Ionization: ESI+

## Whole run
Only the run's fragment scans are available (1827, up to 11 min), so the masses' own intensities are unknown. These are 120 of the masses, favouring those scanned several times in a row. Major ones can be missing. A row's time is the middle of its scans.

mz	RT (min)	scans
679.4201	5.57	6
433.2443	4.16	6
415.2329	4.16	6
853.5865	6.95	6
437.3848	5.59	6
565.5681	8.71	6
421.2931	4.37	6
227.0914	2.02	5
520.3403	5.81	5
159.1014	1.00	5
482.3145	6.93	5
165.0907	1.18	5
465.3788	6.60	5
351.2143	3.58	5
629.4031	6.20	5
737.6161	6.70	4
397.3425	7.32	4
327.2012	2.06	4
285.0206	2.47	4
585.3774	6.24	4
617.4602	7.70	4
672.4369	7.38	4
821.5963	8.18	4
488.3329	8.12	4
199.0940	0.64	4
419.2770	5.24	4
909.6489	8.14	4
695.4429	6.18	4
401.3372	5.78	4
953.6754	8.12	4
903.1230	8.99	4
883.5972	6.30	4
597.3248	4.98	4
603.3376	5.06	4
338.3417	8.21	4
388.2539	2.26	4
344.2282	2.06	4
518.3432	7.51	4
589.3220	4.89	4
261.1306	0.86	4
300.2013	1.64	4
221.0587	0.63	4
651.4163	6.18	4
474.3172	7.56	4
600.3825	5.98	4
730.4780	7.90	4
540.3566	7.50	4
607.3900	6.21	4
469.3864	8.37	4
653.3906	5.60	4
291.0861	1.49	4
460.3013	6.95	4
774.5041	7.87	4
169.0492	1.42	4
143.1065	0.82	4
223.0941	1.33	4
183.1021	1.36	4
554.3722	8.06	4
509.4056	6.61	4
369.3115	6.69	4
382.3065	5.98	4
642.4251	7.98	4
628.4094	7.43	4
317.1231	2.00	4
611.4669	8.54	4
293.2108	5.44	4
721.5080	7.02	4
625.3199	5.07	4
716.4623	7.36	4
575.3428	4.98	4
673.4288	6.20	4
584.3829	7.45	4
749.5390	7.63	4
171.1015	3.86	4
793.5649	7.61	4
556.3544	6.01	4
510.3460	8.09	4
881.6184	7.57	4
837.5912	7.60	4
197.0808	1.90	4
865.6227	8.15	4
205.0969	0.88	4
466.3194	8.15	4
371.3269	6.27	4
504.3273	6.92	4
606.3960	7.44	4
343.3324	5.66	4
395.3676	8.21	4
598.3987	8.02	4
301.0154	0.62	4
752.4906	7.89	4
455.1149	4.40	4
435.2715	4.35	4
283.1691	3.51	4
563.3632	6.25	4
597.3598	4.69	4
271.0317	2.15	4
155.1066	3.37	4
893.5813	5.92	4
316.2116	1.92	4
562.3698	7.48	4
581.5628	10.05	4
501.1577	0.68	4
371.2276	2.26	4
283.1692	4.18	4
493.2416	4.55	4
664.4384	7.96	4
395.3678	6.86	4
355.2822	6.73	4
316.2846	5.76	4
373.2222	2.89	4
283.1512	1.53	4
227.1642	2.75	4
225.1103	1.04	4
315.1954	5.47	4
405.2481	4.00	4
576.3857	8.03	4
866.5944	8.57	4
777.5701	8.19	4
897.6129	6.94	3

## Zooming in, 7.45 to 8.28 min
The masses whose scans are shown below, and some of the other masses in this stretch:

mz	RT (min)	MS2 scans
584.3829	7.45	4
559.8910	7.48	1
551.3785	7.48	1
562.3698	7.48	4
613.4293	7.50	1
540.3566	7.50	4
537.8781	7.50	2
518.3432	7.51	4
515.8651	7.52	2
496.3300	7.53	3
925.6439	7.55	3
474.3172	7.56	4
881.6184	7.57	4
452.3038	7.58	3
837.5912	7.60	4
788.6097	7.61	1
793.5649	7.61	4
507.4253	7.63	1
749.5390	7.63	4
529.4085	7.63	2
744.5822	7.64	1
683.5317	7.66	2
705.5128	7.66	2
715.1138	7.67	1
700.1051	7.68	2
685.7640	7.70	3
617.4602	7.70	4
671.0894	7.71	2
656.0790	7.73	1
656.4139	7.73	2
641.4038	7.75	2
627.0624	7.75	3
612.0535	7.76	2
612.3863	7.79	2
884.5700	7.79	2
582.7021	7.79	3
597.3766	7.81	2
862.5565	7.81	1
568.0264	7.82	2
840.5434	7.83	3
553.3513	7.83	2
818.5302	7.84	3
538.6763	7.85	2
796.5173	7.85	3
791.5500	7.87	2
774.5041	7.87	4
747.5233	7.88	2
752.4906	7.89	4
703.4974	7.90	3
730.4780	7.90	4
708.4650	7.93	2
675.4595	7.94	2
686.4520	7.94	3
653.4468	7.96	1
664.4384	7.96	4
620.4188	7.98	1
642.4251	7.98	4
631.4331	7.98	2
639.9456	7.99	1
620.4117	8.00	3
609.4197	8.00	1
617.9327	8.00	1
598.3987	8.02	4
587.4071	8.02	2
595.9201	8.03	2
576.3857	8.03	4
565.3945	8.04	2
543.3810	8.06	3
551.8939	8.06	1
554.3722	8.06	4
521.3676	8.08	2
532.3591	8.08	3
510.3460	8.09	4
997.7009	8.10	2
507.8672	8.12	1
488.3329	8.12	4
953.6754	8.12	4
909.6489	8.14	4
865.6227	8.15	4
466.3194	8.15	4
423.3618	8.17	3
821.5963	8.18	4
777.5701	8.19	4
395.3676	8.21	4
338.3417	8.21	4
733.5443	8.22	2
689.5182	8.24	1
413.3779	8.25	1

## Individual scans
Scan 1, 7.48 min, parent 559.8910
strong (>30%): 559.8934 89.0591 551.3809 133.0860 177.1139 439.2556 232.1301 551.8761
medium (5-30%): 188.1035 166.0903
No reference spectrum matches. No confident formula. Fragments with one fitting formula: 89.0591 C4H9O2+.

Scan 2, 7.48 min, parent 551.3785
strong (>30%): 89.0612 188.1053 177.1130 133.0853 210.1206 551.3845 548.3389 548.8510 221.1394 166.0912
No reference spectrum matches. No confident formula.

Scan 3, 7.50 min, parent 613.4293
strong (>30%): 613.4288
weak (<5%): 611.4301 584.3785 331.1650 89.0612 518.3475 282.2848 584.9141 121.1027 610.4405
Composition C32H62NaO9+; not identified further. A better scan would help confirm this.

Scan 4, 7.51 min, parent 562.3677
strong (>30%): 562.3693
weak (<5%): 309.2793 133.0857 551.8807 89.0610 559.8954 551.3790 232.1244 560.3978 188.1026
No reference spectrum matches. No confident formula.

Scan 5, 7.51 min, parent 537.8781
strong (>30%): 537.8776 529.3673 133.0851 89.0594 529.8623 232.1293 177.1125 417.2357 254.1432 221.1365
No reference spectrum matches. No confident formula. Fragments with one fitting formula: 89.0594 C4H9O2+.

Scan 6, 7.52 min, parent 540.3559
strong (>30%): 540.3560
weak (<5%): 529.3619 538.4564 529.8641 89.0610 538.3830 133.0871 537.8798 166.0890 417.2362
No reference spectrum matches. No confident formula.

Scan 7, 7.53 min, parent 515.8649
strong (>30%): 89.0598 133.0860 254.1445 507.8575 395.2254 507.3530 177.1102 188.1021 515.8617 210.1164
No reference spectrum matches. No confident formula. Fragments with one fitting formula: 89.0598 C4H9O2+.

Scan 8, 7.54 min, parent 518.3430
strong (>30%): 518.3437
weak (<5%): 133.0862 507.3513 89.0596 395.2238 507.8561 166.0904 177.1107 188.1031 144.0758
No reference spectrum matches. No confident formula. Fragments with one fitting formula: 144.0758 C5H10N3O2+, 89.0596 C4H9O2+.

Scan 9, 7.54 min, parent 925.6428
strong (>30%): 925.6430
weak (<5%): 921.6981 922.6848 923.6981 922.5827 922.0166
Tentative composition C46H94NaO16+. Another ion of the same compound would help confirm this.

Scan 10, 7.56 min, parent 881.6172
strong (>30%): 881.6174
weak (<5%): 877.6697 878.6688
Tentative composition C44H90NaO15+. Another ion of the same compound would help confirm this.

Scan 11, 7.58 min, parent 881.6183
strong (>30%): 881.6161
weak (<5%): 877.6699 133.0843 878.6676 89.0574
Tentative composition C44H90NaO15+. Another ion of the same compound would help confirm this.

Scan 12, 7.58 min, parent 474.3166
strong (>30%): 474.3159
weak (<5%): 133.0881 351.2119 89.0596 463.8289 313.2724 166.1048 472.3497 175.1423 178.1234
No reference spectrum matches. No confident formula. Fragments with one fitting formula: 89.0596 C4H9O2+.

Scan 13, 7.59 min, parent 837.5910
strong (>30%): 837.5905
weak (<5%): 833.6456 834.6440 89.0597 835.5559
Tentative composition C42H86NaO14+. Another ion of the same compound would help confirm this.

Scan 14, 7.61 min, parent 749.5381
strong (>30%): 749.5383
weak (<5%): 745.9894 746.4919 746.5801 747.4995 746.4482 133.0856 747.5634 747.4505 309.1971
Tentative composition C38H78NaO12+. Another ion of the same compound would help confirm this.

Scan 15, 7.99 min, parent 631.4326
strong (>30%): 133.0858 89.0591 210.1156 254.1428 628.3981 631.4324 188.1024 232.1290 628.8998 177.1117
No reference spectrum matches. No confident formula. Fragments with one fitting formula: 89.0591 C4H9O2+.

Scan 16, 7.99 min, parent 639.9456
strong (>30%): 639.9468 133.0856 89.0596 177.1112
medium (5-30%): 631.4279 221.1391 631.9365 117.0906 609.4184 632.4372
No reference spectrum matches. No confident formula. Fragments with one fitting formula: 117.0906 C6H13O2+, 89.0596 C4H9O2+.

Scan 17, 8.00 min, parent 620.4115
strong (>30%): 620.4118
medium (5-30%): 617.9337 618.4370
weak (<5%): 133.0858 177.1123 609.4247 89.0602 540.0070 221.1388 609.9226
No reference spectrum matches. No confident formula. Fragments with one fitting formula: 89.0602 C4H9O2+.

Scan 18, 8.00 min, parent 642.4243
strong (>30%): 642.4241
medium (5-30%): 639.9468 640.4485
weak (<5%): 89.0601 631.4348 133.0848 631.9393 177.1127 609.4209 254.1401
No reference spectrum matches. No confident formula. Fragments with one fitting formula: 89.0601 C4H9O2+.

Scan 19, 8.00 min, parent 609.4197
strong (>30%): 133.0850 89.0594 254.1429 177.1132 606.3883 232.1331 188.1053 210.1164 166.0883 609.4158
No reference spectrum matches. No confident formula. Fragments with one fitting formula: 89.0594 C4H9O2+.

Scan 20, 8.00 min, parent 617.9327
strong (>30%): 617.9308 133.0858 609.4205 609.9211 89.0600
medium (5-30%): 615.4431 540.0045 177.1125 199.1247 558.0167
Reads as inorganic or metal-containing ion. A better scan would help confirm this. Estimated probability 0.78.

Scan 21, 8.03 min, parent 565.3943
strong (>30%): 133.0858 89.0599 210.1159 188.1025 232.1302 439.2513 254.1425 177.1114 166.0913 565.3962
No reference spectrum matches. No confident formula. Fragments with one fitting formula: 89.0599 C4H9O2+.

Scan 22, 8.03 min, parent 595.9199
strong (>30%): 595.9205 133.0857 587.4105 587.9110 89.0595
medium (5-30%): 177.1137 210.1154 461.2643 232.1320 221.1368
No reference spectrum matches. No confident formula. Fragments with one fitting formula: 89.0595 C4H9O2+.

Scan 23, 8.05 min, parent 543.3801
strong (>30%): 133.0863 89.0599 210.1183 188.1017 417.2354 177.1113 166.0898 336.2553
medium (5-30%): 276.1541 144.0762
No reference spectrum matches. No confident formula. Fragments with one fitting formula: 144.0762 C5H10N3O2+, 89.0599 C4H9O2+.

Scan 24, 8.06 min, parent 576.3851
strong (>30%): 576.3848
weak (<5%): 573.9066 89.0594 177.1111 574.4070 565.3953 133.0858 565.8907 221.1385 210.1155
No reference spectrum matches. No confident formula. Fragments with one fitting formula: 89.0594 C4H9O2+.

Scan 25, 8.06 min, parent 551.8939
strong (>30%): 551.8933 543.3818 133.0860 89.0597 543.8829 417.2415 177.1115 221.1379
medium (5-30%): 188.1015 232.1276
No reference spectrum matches. No confident formula. Fragments with one fitting formula: 89.0597 C4H9O2+.

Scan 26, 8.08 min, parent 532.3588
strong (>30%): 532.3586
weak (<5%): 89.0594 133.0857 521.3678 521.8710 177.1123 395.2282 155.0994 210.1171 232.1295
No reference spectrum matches. No confident formula. Fragments with one fitting formula: 89.0594 C4H9O2+.

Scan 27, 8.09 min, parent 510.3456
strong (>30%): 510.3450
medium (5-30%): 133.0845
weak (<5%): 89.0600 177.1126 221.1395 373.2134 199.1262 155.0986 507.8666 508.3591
Tentative composition C25H54NO5P2+. A better scan would help confirm this.

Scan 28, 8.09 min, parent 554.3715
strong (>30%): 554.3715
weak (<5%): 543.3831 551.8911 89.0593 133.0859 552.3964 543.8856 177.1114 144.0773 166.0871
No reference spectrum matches. No confident formula. Fragments with one fitting formula: 89.0593 C4H9O2+.

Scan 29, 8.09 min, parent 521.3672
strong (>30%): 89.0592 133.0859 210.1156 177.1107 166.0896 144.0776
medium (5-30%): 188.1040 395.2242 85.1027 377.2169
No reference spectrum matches. No confident formula. Fragments with one fitting formula: 89.0592 C4H9O2+.

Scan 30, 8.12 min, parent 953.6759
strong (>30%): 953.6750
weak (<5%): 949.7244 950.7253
Tentative composition C48H98NaO16+. Another ion of the same compound would help confirm this.

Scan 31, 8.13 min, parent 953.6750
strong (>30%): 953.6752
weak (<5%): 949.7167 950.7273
Tentative composition C48H98NaO16+. Another ion of the same compound would help confirm this.

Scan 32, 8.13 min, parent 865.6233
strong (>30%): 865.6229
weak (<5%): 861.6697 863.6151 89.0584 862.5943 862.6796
Tentative composition C44H90NaO14+. Another ion of the same compound would help confirm this.

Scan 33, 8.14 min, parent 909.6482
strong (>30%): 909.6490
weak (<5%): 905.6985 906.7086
Tentative composition C46H94NaO15+. Another ion of the same compound would help confirm this.

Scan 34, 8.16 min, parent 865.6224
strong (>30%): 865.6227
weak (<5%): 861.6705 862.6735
Tentative composition C44H90NaO14+. Another ion of the same compound would help confirm this.

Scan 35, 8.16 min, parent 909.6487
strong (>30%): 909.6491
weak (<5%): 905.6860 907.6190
Tentative composition C46H94NaO15+. Another ion of the same compound would help confirm this.

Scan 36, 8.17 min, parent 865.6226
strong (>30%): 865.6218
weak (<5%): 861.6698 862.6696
Tentative composition C44H90NaO14+. Another ion of the same compound would help confirm this.

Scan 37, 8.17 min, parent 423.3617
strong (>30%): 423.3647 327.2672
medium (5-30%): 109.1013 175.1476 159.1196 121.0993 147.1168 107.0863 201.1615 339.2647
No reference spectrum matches. Candidate ion formulas, none certain: C30H47O+, score 0.39. Fragments with one fitting formula: 147.1168 C11H15+, 109.1013 C8H13+.

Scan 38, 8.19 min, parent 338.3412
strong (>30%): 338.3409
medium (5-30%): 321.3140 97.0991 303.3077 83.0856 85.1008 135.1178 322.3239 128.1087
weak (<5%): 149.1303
Composition C22H44NO+; not identified further.

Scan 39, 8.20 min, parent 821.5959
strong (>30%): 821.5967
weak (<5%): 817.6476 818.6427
Tentative composition C42H86NaO13+. Another ion of the same compound would help confirm this.

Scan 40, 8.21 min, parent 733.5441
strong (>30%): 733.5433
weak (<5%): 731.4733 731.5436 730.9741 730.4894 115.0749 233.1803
Tentative composition C38H78NaO11+. Another ion of the same compound would help confirm this.

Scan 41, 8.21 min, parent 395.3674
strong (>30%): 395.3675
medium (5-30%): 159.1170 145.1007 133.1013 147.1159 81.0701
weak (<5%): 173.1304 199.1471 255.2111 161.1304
Tentative composition C29H47+. Estimated probability 0.88.
Peak formulas, by exact mass: 81.0701 C6H9+; 145.1007 C11H13+; 147.1159 C11H15+; 159.1170 C12H15+; 199.1471 C15H19+ (C14H28 lost); 255.2111 C19H27+ (C10H20 lost); 395.3675 precursor
Candidates, with the chance of each: Ikshusterol, CCC(CCC(C)C1CCC2C3C(O)C=C4CC(O)CCC4(C)C3CCC12C)C(C)C as [M+H-2H2O]+: 0.19; Stigmast-4-ene-3,6-diol, CCC(CCC(C)C1CCC2C3CC(O)C4=CC(O)CCC4(C)C3CCC12C)C(C)C as [M+H-2H2O]+: 0.04; CCC(CCC(C)C1CCC2C3C=CC4=CC=CCC4(C)C3CCC12C)C(C)C as [M+H]+: 0.04; other: 0.73

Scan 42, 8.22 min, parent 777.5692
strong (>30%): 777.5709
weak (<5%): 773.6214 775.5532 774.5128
Tentative composition C40H82NaO12+. Another ion of the same compound would help confirm this.

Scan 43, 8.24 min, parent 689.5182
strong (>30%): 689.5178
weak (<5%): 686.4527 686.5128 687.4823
Tentative composition C36H74NaO10+. Another ion of the same compound would help confirm this.

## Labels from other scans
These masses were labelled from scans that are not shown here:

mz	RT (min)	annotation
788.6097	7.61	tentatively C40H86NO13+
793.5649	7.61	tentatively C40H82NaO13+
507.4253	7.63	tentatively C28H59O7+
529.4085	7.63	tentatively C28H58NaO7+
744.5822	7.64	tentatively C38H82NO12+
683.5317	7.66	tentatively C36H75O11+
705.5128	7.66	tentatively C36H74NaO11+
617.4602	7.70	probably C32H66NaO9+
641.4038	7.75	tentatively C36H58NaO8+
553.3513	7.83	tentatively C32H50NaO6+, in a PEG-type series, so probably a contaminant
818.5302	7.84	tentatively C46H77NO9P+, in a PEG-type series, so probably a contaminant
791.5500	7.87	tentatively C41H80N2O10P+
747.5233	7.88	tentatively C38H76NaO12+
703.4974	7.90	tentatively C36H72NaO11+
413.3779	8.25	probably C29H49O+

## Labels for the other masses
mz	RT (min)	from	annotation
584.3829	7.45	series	probably an ethoxylated polymer, in a series with steps of C2H4O
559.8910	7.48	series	probably an ethoxylated polymer, in a series with steps of C2H4O
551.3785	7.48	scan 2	not assigned
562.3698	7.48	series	probably an ethoxylated polymer, in a series with steps of C2H4O
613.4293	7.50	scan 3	probably C32H62NaO9+
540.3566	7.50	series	probably an ethoxylated polymer, in a series with steps of C2H4O
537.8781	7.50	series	probably an ethoxylated polymer, in a series with steps of C2H4O
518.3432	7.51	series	probably an ethoxylated polymer, in a series with steps of C2H4O
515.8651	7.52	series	probably an ethoxylated polymer, in a series with steps of C2H4O
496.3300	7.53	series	probably an ethoxylated polymer, in a series with steps of C2H4O
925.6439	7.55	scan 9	tentatively C46H94NaO16+
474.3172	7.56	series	probably an ethoxylated polymer, in a series with steps of C2H4O
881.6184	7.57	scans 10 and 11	tentatively C44H90NaO15+
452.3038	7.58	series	probably an ethoxylated polymer, in a series with steps of C2H4O
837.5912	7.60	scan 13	tentatively C42H86NaO14+
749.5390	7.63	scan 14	tentatively C38H78NaO12+
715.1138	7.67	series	probably an ethoxylated polymer, in a series with steps of C2H4O
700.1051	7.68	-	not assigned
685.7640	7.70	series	probably an ethoxylated polymer, in a series with steps of C2H4O
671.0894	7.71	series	probably an ethoxylated polymer, in a series with steps of C2H4O
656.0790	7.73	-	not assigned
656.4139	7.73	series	probably an ethoxylated polymer, in a series with steps of C2H4O
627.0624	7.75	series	probably an ethoxylated polymer, in a series with steps of C2H4O
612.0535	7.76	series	probably an ethoxylated polymer, in a series with steps of C2H4O
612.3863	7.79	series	probably an ethoxylated polymer, in a series with steps of C2H4O
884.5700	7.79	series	probably an ethoxylated polymer, in a series with steps of C2H4O
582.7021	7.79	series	probably an ethoxylated polymer, in a series with steps of C2H4O
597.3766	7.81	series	probably an ethoxylated polymer, in a series with steps of C2H4O
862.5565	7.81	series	probably an ethoxylated polymer, in a series with steps of C2H4O
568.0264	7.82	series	probably an ethoxylated polymer, in a series with steps of C2H4O
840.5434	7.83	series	probably an ethoxylated polymer, in a series with steps of C2H4O
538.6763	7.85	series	probably an ethoxylated polymer, in a series with steps of C2H4O
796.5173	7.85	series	probably an ethoxylated polymer, in a series with steps of C2H4O
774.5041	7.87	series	probably an ethoxylated polymer, in a series with steps of C2H4O
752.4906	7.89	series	probably an ethoxylated polymer, in a series with steps of C2H4O
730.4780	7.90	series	probably an ethoxylated polymer, in a series with steps of C2H4O
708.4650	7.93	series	probably an ethoxylated polymer, in a series with steps of C2H4O
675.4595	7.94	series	probably an ethoxylated polymer, in a series with steps of C2H4O
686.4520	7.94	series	probably an ethoxylated polymer, in a series with steps of C2H4O
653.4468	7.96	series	probably an ethoxylated polymer, in a series with steps of C2H4O
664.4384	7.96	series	probably an ethoxylated polymer, in a series with steps of C2H4O
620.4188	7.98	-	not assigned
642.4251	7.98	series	probably an ethoxylated polymer, in a series with steps of C2H4O
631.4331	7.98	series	probably an ethoxylated polymer, in a series with steps of C2H4O
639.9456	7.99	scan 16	not assigned
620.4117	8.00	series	probably an ethoxylated polymer, in a series with steps of C2H4O
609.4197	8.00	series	probably an ethoxylated polymer, in a series with steps of C2H4O
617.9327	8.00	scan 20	probably an inorganic or metal-containing ion
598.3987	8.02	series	probably an ethoxylated polymer, in a series with steps of C2H4O
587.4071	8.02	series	probably an ethoxylated polymer, in a series with steps of C2H4O
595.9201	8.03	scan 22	not assigned
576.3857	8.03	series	probably an ethoxylated polymer, in a series with steps of C2H4O
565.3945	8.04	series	probably an ethoxylated polymer, in a series with steps of C2H4O
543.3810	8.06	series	probably an ethoxylated polymer, in a series with steps of C2H4O
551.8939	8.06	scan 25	not assigned
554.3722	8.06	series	probably an ethoxylated polymer, in a series with steps of C2H4O
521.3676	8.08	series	probably an ethoxylated polymer, in a series with steps of C2H4O
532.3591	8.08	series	probably an ethoxylated polymer, in a series with steps of C2H4O
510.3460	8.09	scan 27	tentatively C25H54NO5P2+, in a PEG-type series, so probably a contaminant
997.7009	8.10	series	probably an ethoxylated polymer, in a series with steps of C2H4O
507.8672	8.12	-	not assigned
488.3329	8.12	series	probably an ethoxylated polymer, in a series with steps of C2H4O
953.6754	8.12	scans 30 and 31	tentatively C48H98NaO16+, in a PEG-type series, so probably a contaminant
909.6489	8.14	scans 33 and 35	tentatively C46H94NaO15+, in a PEG-type series, so probably a contaminant
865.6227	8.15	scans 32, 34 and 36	tentatively C44H90NaO14+, in a PEG-type series, so probably a contaminant
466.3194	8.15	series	probably an ethoxylated polymer, in a series with steps of C2H4O
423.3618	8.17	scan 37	not assigned
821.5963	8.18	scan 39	tentatively C42H86NaO13+, in a PEG-type series, so probably a contaminant
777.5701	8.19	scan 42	tentatively C40H82NaO12+, in a PEG-type series, so probably a contaminant
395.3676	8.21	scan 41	tentatively C29H47+
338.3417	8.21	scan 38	probably C22H44NO+
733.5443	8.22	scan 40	tentatively C38H78NaO11+, in a PEG-type series, so probably a contaminant
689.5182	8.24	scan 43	tentatively C36H74NaO10+, in a PEG-type series, so probably a contaminant